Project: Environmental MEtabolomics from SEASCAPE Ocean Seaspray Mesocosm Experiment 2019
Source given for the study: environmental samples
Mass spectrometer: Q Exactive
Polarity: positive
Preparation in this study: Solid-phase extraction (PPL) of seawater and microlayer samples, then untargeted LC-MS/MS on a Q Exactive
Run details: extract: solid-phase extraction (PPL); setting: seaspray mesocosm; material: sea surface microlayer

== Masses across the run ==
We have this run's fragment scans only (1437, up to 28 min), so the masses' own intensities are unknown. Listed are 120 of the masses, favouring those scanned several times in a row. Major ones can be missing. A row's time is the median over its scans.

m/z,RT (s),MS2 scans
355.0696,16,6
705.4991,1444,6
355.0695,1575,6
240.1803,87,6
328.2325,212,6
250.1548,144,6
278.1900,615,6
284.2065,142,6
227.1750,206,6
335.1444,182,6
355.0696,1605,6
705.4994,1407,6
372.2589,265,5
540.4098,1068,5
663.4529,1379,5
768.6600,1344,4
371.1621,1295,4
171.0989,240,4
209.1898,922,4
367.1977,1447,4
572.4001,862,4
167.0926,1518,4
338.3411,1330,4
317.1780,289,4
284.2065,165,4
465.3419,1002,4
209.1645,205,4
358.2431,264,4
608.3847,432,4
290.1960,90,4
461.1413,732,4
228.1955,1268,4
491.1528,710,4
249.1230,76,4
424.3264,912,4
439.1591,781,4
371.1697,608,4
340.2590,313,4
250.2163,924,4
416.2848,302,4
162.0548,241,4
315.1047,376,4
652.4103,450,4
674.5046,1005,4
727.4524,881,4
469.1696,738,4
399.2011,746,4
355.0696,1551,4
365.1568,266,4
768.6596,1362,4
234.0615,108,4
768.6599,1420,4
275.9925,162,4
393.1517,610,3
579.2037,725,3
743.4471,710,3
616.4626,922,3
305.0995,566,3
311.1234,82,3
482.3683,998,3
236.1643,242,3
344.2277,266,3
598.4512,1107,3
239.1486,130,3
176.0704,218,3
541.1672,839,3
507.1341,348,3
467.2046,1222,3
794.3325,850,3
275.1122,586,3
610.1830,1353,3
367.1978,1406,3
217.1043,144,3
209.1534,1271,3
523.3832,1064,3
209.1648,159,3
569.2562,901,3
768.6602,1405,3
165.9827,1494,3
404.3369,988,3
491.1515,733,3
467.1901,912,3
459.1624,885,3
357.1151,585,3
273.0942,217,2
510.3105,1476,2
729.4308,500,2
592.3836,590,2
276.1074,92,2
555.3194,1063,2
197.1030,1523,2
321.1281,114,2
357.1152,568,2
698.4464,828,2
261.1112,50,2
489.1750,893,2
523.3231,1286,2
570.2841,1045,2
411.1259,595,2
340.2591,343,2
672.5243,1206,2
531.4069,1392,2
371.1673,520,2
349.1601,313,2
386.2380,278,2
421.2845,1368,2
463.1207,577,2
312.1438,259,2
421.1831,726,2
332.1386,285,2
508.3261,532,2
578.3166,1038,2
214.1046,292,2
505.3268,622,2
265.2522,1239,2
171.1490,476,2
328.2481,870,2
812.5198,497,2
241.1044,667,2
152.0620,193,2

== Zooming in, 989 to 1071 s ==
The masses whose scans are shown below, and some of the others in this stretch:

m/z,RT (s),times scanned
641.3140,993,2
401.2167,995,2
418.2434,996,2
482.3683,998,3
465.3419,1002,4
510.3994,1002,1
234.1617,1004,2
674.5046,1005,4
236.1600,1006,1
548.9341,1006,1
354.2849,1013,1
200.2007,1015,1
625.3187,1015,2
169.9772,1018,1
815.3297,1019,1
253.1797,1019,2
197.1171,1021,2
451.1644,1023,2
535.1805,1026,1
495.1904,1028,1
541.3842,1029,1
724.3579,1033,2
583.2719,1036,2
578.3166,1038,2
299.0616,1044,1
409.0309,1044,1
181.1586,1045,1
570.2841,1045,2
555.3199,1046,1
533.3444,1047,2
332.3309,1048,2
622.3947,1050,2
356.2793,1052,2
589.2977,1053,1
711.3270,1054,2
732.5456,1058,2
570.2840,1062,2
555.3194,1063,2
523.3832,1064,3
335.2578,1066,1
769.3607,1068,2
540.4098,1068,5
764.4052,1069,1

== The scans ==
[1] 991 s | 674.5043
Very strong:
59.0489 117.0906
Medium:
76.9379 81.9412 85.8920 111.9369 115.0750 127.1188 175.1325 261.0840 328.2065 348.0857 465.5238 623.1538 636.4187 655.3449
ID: [M+NH4]+ of C33H68O12, probably PPG (11), CC(O)COC(C)COC(C)COC(C)COC(C)COC(C)COC(C)COC(C)COC(C)COC(C)COC(C)CO.
Ranked candidates for C33H68O12 [M+NH4]+: PPG (11), CC(O)COC(C)COC(C)COC(C)COC(C)COC(C)COC(C)COC(C)COC(C)COC(C)COC(C)CO 0.90; other 0.10
Assigned peaks: 175.1325 C9H19O3+; 117.0906 C6H13O2+; 115.0750 C6H11O2+; 59.0489 C3H7O+

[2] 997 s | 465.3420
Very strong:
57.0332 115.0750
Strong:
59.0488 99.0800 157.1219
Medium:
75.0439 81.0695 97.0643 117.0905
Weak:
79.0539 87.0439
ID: C24H49O8+; most likely C24H48O8 as [M+H]+. No structure assigned. Class: Organooxygen compounds.
Ranked candidates: C=CCOCC(C)OCC(C)OCC(C)OCC(C)OCC(C)OCC(C)OCC(C)O as [M+H]+ (in silico) 0.16; PPG (8), CC(O)COC(C)COC(C)COC(C)COC(C)COC(C)COC(C)COC(C)CO as [M+H-H2O]+ 0.10; other 0.74
Assigned peaks: 157.1219 C9H17O2+; 117.0905 C6H13O2+; 115.0750 C6H11O2+; 99.0800 C6H11O+; 97.0643 C6H9O+; 87.0439 C4H7O2+; 81.0695 C6H9+; 79.0539 C6H7+; 75.0439 C3H7O2+; 59.0488 C3H7O+; 57.0332 C3H5O+

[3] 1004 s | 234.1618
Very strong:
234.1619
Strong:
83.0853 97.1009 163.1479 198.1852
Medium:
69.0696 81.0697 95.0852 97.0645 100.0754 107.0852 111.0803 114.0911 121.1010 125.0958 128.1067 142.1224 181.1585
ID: Tentative composition C12H25ClNO+.
Assigned peaks: 234.1619 C12H25ClNO+ (precursor); 198.1852 C12H24NO+ (HCl lost); 142.1224 C8H16NO+ (C4H9Cl lost); 128.1067 C7H14NO+; 125.0958 C8H13O+; 121.1010 C9H13+; 114.0911 C6H12NO+; 111.0803 C7H11O+; 107.0852 C8H11+; 100.0754 C5H10NO+; 97.1009 C7H13+; 97.0645 C6H9O+; 95.0852 C7H11+; 83.0853 C6H11+; 81.0697 C6H9+; 69.0696 C5H9+

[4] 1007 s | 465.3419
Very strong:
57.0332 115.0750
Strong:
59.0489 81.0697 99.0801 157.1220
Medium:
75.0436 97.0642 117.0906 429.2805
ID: C24H49O8+; most likely C24H48O8 as [M+H]+. No structure assigned.
Ranked candidates: C=CCOCC(C)OCC(C)OCC(C)OCC(C)OCC(C)OCC(C)OCC(C)O as [M+H]+ (in silico) 0.16; PPG (8), CC(O)COC(C)COC(C)COC(C)COC(C)COC(C)COC(C)COC(C)CO as [M+H-H2O]+ 0.10; other 0.74
Assigned peaks: 157.1220 C9H17O2+; 117.0906 C6H13O2+; 115.0750 C6H11O2+; 99.0801 C6H11O+; 97.0642 C6H9O+; 81.0697 C6H9+; 75.0436 C3H7O2+; 59.0489 C3H7O+; 57.0332 C3H5O+

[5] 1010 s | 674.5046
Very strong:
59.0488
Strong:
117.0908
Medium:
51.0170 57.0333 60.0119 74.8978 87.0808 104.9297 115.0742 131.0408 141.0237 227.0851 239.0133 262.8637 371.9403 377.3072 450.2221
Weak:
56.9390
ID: [M+NH4]+ of C33H68O12, probably PPG (11), CC(O)COC(C)COC(C)COC(C)COC(C)COC(C)COC(C)COC(C)COC(C)COC(C)COC(C)CO. This scan alone may not settle the call.
Ranked candidates for C33H68O12 [M+NH4]+: PPG (11), CC(O)COC(C)COC(C)COC(C)COC(C)COC(C)COC(C)COC(C)COC(C)COC(C)COC(C)CO 0.77; other 0.23
Assigned peaks: 117.0908 C6H13O2+; 115.0742 C6H11O2+; 87.0808 C5H11O+; 59.0488 C3H7O+; 57.0333 C3H5O+

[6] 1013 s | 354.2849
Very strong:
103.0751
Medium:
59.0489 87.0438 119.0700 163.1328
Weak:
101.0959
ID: C17H40NO6+; most likely C17H36O6 as [M+NH4]+. No structure assigned.
Ranked candidates for C17H36O6 [M+NH4]+: CCCCOCCOCCOCOCCOCCOCCCC 0.42; other 0.58
Assigned peaks: 163.1328 C8H19O3+; 119.0700 C5H11O3+; 103.0751 C5H11O2+; 101.0959 C6H13O+; 87.0438 C4H7O2+; 59.0489 C3H7O+

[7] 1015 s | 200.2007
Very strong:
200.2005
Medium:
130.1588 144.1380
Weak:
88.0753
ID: C12H26NO+; most likely C12H25NO as [M+H]+. No structure assigned.
Ranked candidates for C12H25NO [M+H]+: N,N-dibutylbutanamide, CCCCN(CCCC)C(=O)CCC 0.28; N,N-dibutyl-2-methylpropanamide, CCCCN(CCCC)C(=O)C(C)C 0.14; other 0.58
Assigned peaks: 200.2005 C12H26NO+ (precursor); 144.1380 C8H18NO+ (C4H8 lost); 130.1588 C8H20N+ (C4H6O lost); 88.0753 C4H10NO+

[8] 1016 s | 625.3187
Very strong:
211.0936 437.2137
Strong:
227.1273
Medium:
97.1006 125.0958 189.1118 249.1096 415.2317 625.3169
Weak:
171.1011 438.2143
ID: Tentative composition C30H50NaO12+.
Assigned peaks: 625.3169 C30H50NaO12+ (precursor); 437.2137 C21H34NaO8+; 415.2317 C21H35O8+; 249.1096 C12H18NaO4+; 227.1273 C12H19O4+; 211.0936 C9H16NaO4+; 189.1118 C9H17O4+; 171.1011 C9H15O3+; 125.0958 C8H13O+; 97.1006 C7H13+

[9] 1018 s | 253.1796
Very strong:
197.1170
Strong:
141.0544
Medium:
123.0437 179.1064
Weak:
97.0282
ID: Composition C15H25O3+; not identified further.
Assigned peaks: 197.1170 C11H17O3+ (C4H8 lost); 179.1064 C11H15O2+ (C4H10O lost); 141.0544 C7H9O3+; 123.0437 C7H7O2+; 97.0282 C5H5O2+

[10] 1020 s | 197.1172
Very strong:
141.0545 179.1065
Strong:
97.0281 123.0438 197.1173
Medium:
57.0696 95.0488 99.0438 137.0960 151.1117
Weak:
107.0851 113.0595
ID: Composition C11H17O3+; not identified further.
Assigned peaks: 197.1173 C11H17O3+ (precursor); 179.1065 C11H15O2+ (H2O lost); 151.1117 C10H15O+ (CH2O2 lost); 141.0545 C7H9O3+ (C4H8 lost); 137.0960 C9H13O+ (C2H4O2 lost); 123.0438 C7H7O2+ (C4H10O lost); 113.0595 C6H9O2+ (C5H8O lost); 107.0851 C8H11+ (C3H6O3 lost); 99.0438 C5H7O2+ (C6H10O lost); 97.0281 C5H5O2+; 95.0488 C6H7O+; 57.0696 C4H9+

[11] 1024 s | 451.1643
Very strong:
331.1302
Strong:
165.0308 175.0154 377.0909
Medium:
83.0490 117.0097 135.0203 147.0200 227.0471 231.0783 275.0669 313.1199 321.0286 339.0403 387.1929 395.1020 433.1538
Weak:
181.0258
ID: Tentative composition C19H33O8P2+.
Assigned peaks: 433.1538 C19H31O7P2+ (H2O lost); 395.1020 C15H25O8P2+ (C4H8 lost); 377.0909 C15H23O7P2+ (C4H10O lost); 321.0286 C11H15O7P2+; 313.1199 C15H22O5P+; 231.0783 C10H16O4P+; 227.0471 C10H12O4P+; 181.0258 C5H10O5P+; 175.0154 C6H8O4P+; 165.0308 C5H10O4P+; 147.0200 C5H8O3P+; 135.0203 C4H8O3P+; 83.0490 C5H7O+

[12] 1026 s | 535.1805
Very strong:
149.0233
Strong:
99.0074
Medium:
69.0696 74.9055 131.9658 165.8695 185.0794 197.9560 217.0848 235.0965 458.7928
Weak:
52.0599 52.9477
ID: Tentative composition C26H31O12+. This ion alone may not settle the call.
Assigned peaks: 235.0965 C13H15O4+; 217.0848 C13H13O3+; 185.0794 C9H13O4+; 149.0233 C8H5O3+; 99.0074 C4H3O3+; 69.0696 C5H9+

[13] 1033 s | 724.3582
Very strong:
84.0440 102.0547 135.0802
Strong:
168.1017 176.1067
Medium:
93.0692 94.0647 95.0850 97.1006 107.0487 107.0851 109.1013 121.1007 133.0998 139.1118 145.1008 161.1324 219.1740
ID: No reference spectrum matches. Formula candidates: C29H58NO19+ 0.45. Fragments with one fitting formula: 168.1017 C9H14NO2+, 161.1324 C12H17+, 145.1008 C11H13+, 139.1118 C9H15O+, 135.0802 C9H11O+, 121.1007 C9H13+, 109.1013 C8H13+, 107.0851 C8H11+, 107.0487 C7H7O+, 102.0547 C4H8NO2+, 97.1006 C7H13+, 95.0850 C7H11+, 94.0647 C6H8N+, 93.0692 C7H9+, 84.0440 C4H6NO+. Possible markers: 84.0440 (glutamate or glutamine fragment).

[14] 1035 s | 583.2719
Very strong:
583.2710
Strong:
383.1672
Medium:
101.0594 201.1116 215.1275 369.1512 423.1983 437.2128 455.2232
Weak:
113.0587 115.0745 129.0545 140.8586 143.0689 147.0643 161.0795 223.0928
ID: C27H44NaO12+; most likely C27H44O12 as [M+Na]+. No structure assigned.
Assigned peaks: 583.2710 C27H44NaO12+ (precursor); 455.2232 C21H36NaO9+; 437.2128 C21H34NaO8+; 423.1983 C20H32NaO8+; 383.1672 C17H28NaO8+; 369.1512 C16H26NaO8+; 223.0928 C10H16NaO4+; 215.1275 C11H19O4+; 201.1116 C10H17O4+; 161.0795 C7H13O4+; 147.0643 C6H11O4+; 143.0689 C7H11O3+; 129.0545 C6H9O3+; 115.0745 C6H11O2+; 113.0587 C6H9O2+; 101.0594 C5H9O2+

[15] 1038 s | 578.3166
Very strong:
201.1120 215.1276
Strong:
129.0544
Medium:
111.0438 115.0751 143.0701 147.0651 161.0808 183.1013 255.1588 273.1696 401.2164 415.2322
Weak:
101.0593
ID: Comes out with scan 14, and the two masses fit one molecule, C27H44O12, as [M+Na]+ there and [M+NH4]+ here. That would make the ion C27H48NO12+.
Ranked candidates for C27H44O12 [M+NH4]+: COC(=O)CCCCC(=O)OCCCCOC(=O)CCCCC(=O)OCCCCOC(=O)CCCCC(=O)O (in silico) 0.15; other 0.85
Assigned peaks: 415.2322 C21H35O8+; 401.2164 C20H33O8+; 273.1696 C14H25O5+; 255.1588 C14H23O4+; 215.1276 C11H19O4+; 201.1120 C10H17O4+; 183.1013 C10H15O3+; 161.0808 C7H13O4+; 147.0651 C6H11O4+; 143.0701 C7H11O3+; 129.0544 C6H9O3+; 115.0751 C6H11O2+; 111.0438 C6H7O2+; 101.0593 C5H9O2+

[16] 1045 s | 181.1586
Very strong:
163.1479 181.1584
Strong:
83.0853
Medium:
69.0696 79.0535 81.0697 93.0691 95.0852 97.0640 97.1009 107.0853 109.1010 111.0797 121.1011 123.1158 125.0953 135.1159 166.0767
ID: C12H21O+; most likely C12H22O2 as [M+H-H2O]+. No structure assigned.
Assigned peaks: 181.1584 C12H21O+ (precursor); 163.1479 C12H19+ (H2O lost); 135.1159 C10H15+ (C2H6O lost); 125.0953 C8H13O+ (C4H8 lost); 123.1158 C9H15+ (C3H6O lost); 121.1011 C9H13+ (C3H8O lost); 111.0797 C7H11O+ (C5H10 lost); 109.1010 C8H13+ (C4H8O lost); 107.0853 C8H11+ (C4H10O lost); 97.1009 C7H13+ (C5H8O lost); 97.0640 C6H9O+ (C6H12 lost); 95.0852 C7H11+ (C5H10O lost); 93.0691 C7H9+ (C5H12O lost); 83.0853 C6H11+ (C6H10O lost); 81.0697 C6H9+; 79.0535 C6H7+; 69.0696 C5H9+

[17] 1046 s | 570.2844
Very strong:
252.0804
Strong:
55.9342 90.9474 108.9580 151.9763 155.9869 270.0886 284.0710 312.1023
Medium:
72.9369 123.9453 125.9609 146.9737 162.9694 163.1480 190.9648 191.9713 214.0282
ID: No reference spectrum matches. No confident formula. Fragments with one fitting formula: 163.1480 C12H19+.

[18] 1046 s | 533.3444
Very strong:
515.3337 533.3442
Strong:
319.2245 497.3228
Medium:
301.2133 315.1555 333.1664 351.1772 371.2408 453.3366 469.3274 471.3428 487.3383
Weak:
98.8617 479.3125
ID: C29H50NaO7+; most likely C29H50O7 as [M+Na]+. No structure assigned.
Ranked candidates for C29H50O7 [M+Na]+: CCC(C)CC(C=C(C)C(O)C(C)C=CC(O)C(C)C=CC(O)C(C)C=CC(O)C(C)C(=O)O)CO 0.08; CC(C)=CC=CC(C)CC=CC(C)C1CCCC(O)C(O)C(O)CC(C)C(O)CC(O)CCC(=O)O1 0.05; other 0.87
Assigned peaks: 533.3442 C29H50NaO7+ (precursor); 515.3337 C29H48NaO6+ (H2O lost); 487.3383 C28H48NaO5+ (CH2O2 lost); 471.3428 C28H48NaO4+ (CH2O3 lost); 469.3274 C28H46NaO4+ (CH2O2 + H2O lost); 371.2408 C20H35O6+; 351.1772 C17H28NaO6+; 333.1664 C17H26NaO5+; 319.2245 C18H32NaO3+; 315.1555 C17H24NaO4+; 301.2133 C18H30NaO2+

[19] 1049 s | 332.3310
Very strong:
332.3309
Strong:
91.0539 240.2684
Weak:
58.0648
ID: [M]+ of C23H42N: Benzyl-dimethyl-tetradecylammonium, CCCCCCCCCCCCCC[N+](C)(C)Cc1ccccc1, or an isomer much like it.
Assigned peaks: 332.3309 C23H42N+ (precursor); 240.2684 C16H34N+ (C7H8 lost); 91.0539 C7H7+; 58.0648 C3H8N+

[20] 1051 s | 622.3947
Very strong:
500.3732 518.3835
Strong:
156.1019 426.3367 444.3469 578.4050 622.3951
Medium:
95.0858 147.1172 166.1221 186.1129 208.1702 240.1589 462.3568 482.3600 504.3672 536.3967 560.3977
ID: Composition C34H56NO9+; not identified further.
Assigned peaks: 622.3951 C34H56NO9+ (precursor); 578.4050 C33H56NO7+ (CO2 lost); 518.3835 C31H52NO5+; 504.3672 C30H50NO5+; 500.3732 C31H50NO4+; 482.3600 C28H50O6+•; 462.3568 C28H48NO4+; 444.3469 C28H46NO3+; 426.3367 C28H44NO2+; 240.1589 C13H22NO3+; 186.1129 C9H16NO3+; 166.1221 C10H16NO+; 156.1019 C8H14NO2+; 147.1172 C11H15+; 95.0858 C7H11+

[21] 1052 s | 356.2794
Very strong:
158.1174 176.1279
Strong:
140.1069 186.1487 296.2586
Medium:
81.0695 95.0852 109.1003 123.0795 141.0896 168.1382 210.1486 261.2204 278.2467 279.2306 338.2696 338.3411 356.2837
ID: Composition C20H38NO4+; not identified further.
Assigned peaks: 296.2586 C18H34NO2+ (C2H4O2 lost); 279.2306 C18H31O2+ (C2H7NO2 lost); 278.2467 C18H32NO+ (C2H6O3 lost); 261.2204 C18H29O+; 210.1486 C12H20NO2+; 186.1487 C10H20NO2+; 176.1279 C8H18NO3+; 168.1382 C10H18NO+; 158.1174 C8H16NO2+; 140.1069 C8H14NO+; 123.0795 C8H11O+; 109.1003 C8H13+; 95.0852 C7H11+; 81.0695 C6H9+

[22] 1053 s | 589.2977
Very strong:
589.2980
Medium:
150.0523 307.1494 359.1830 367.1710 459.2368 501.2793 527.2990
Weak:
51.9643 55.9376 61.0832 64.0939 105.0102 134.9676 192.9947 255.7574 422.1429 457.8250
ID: Tentative composition C30H46NaO10+.

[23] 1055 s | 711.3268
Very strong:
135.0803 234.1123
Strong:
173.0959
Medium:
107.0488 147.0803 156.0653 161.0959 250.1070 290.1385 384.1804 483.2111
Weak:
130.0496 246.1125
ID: Tentative composition C41H47N2O9+.
Assigned peaks: 483.2111 C26H31N2O7+; 384.1804 C22H26NO5+; 290.1385 C16H20NO4+; 250.1070 C13H16NO4+; 246.1125 C14H16NO3+; 234.1123 C13H16NO3+; 173.0959 C12H13O+; 161.0959 C11H13O+; 156.0653 C7H10NO3+; 147.0803 C10H11O+; 135.0803 C9H11O+; 130.0496 C5H8NO3+; 107.0488 C7H7O+

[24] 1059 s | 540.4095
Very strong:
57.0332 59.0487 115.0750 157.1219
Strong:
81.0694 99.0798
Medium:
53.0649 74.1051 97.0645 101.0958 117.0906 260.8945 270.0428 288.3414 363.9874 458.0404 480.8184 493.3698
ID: C27H58NO9+; most likely C27H54O9 as [M+NH4]+. No structure assigned.
Ranked candidates for C27H54O9 [M+NH4]+: C=CCOCC(C)OCC(C)OCC(C)OCC(C)OCC(C)OCC(C)OCC(C)OCC(C)O (in silico) 0.19; C=CCOC(C)COC(C)COC(C)COC(C)COC(C)COC(C)COC(C)COC(C)CO (in silico) 0.03; other 0.78
Assigned peaks: 157.1219 C9H17O2+; 117.0906 C6H13O2+; 115.0750 C6H11O2+; 101.0958 C6H13O+; 99.0798 C6H11O+; 97.0645 C6H9O+; 81.0694 C6H9+; 59.0487 C3H7O+; 57.0332 C3H5O+

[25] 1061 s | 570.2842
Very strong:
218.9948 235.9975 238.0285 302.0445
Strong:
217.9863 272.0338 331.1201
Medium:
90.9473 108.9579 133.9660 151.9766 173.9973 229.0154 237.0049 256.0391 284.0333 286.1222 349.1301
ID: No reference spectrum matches. Formula candidates: C27H44N3O8S+ 0.22.

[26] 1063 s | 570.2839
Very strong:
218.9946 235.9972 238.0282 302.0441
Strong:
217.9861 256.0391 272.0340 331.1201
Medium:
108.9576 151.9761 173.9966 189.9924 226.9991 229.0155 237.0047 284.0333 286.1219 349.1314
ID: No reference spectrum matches. Formula candidates: C27H44N3O8S+ 0.45.

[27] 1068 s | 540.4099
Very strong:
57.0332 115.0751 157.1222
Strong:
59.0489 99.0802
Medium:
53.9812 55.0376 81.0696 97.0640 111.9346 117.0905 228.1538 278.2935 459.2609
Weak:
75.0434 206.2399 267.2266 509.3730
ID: C27H58NO9+; most likely C27H54O9 as [M+NH4]+. No structure assigned. Class: Organooxygen compounds.
Ranked candidates for C27H54O9 [M+NH4]+: C=CCOCC(C)OCC(C)OCC(C)OCC(C)OCC(C)OCC(C)OCC(C)OCC(C)O (in silico) 0.19; C=CCOC(C)COC(C)COC(C)COC(C)COC(C)COC(C)COC(C)COC(C)CO (in silico) 0.03; other 0.78
Assigned peaks: 157.1222 C9H17O2+; 117.0905 C6H13O2+; 115.0751 C6H11O2+; 99.0802 C6H11O+; 97.0640 C6H9O+; 81.0696 C6H9+; 75.0434 C3H7O2+; 59.0489 C3H7O+; 57.0332 C3H5O+

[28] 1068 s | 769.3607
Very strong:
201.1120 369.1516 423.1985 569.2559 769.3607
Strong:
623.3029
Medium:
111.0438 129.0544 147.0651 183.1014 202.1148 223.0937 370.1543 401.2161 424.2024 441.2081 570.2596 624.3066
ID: C36H58NaO16+; most likely C36H58O16 as [M+Na]+. No structure assigned. This ion alone may not settle the call.
Assigned peaks: 769.3607 C36H58NaO16+ (precursor); 623.3029 C30H48NaO12+; 569.2559 C26H42NaO12+; 441.2081 C20H34NaO9+; 423.1985 C20H32NaO8+; 401.2161 C20H33O8+; 369.1516 C16H26NaO8+; 223.0937 C10H16NaO4+; 201.1120 C10H17O4+; 183.1014 C10H15O3+; 147.0651 C6H11O4+; 129.0544 C6H9O3+; 111.0438 C6H7O2+

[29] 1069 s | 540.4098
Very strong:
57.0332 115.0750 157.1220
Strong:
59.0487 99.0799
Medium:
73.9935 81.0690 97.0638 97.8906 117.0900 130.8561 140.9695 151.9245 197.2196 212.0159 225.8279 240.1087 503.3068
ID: C27H58NO9+; most likely C27H54O9 as [M+NH4]+. No structure assigned.
Ranked candidates for C27H54O9 [M+NH4]+: C=CCOCC(C)OCC(C)OCC(C)OCC(C)OCC(C)OCC(C)OCC(C)OCC(C)O (in silico) 0.19; C=CCOC(C)COC(C)COC(C)COC(C)COC(C)COC(C)COC(C)COC(C)CO (in silico) 0.03; other 0.78
Assigned peaks: 157.1220 C9H17O2+; 117.0900 C6H13O2+; 115.0750 C6H11O2+; 99.0799 C6H11O+; 97.0638 C6H9O+; 81.0690 C6H9+; 59.0487 C3H7O+; 57.0332 C3H5O+

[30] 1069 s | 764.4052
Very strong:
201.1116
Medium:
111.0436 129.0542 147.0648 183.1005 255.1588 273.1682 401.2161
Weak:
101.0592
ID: Elutes with scan 28, and together they fit one molecule, C36H58O16, as [M+Na]+ there and [M+NH4]+ here. That would make the ion C36H62NO16+.
Ranked candidates for C36H58O16 [M+NH4]+: O=C(O)CCCCC(=O)OCCCCOC(=O)CCCCC(=O)OCCCCOC(=O)CCCCC(=O)OCCCCOC(=O)CCCCC(=O)O (in silico) 0.16; other 0.84
Assigned peaks: 401.2161 C20H33O8+; 273.1682 C14H25O5+; 255.1588 C14H23O4+; 201.1116 C10H17O4+; 183.1005 C10H15O3+; 147.0648 C6H11O4+; 129.0542 C6H9O3+; 111.0436 C6H7O2+; 101.0592 C5H9O2+

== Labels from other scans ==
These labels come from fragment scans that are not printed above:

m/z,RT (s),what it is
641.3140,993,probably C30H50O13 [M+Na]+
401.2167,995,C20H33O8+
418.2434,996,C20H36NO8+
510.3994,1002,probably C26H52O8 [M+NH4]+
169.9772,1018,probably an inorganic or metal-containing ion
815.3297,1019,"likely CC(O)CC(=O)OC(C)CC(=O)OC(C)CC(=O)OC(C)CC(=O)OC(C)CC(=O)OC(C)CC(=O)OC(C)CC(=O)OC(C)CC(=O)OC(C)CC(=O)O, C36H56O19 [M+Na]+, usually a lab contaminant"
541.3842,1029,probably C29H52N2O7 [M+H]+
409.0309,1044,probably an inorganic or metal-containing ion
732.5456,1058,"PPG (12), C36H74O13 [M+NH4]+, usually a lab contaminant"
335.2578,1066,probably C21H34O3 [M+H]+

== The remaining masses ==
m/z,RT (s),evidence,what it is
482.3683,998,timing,probably [M+NH4]+ of the molecule that gives 465.3419 (C24H48O8)
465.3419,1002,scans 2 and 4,probably C24H48O8 [M+H]+
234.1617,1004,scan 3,tentatively C12H25ClNO+
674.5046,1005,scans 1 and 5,"likely PPG (11), C33H68O12 [M+NH4]+, usually a lab contaminant"
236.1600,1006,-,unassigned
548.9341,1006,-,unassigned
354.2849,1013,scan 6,probably C17H36O6 [M+NH4]+
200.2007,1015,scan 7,probably C12H25NO [M+H]+
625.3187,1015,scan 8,tentatively C30H50NaO12+
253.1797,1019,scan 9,C15H25O3+
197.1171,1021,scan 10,C11H17O3+
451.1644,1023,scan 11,tentatively C19H33O8P2+
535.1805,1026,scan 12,tentatively C26H31O12+
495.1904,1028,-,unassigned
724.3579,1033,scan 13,unassigned
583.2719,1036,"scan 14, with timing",probably [M+Na]+ of the molecule that gives 578.3166 (C27H44O12)
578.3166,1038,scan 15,probably C27H44O12 [M+NH4]+
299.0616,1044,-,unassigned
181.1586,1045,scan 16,probably C12H22O2 [M+H-H2O]+
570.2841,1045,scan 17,unassigned
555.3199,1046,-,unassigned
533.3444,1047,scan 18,probably C29H50O7 [M+Na]+
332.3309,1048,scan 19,"Benzyl-dimethyl-tetradecylammonium or an isomer, C23H42N [M]+, usually a lab contaminant"
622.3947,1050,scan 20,C34H56NO9+
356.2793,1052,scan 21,C20H38NO4+
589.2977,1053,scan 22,tentatively C30H46NaO10+
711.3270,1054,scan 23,tentatively C41H47N2O9+
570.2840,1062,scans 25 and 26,unassigned
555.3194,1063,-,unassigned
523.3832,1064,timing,probably [M+H]+ of the molecule that gives 540.4098 (C27H54O9)
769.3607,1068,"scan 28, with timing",probably [M+Na]+ of the molecule that gives 764.4052 (C36H58O16)
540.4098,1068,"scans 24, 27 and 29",probably C27H54O9 [M+NH4]+
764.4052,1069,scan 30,probably C36H58O16 [M+NH4]+

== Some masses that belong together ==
- At 1002 s, 2 masses probably come from one molecule, C24H48O8: 465.3419 [M+H]+ and 482.3683 [M+NH4]+.
- At 1038 s, 2 masses probably come from one molecule, C27H44O12: 578.3166 [M+NH4]+ and 583.2719 [M+Na]+.
- At 1068 s, 2 masses probably come from one molecule, C27H54O9: 540.4098 [M+NH4]+ and 523.3832 [M+H]+.
- At 1069 s, 2 masses probably come from one molecule, C36H58O16: 764.4052 [M+NH4]+ and 769.3607 [M+Na]+.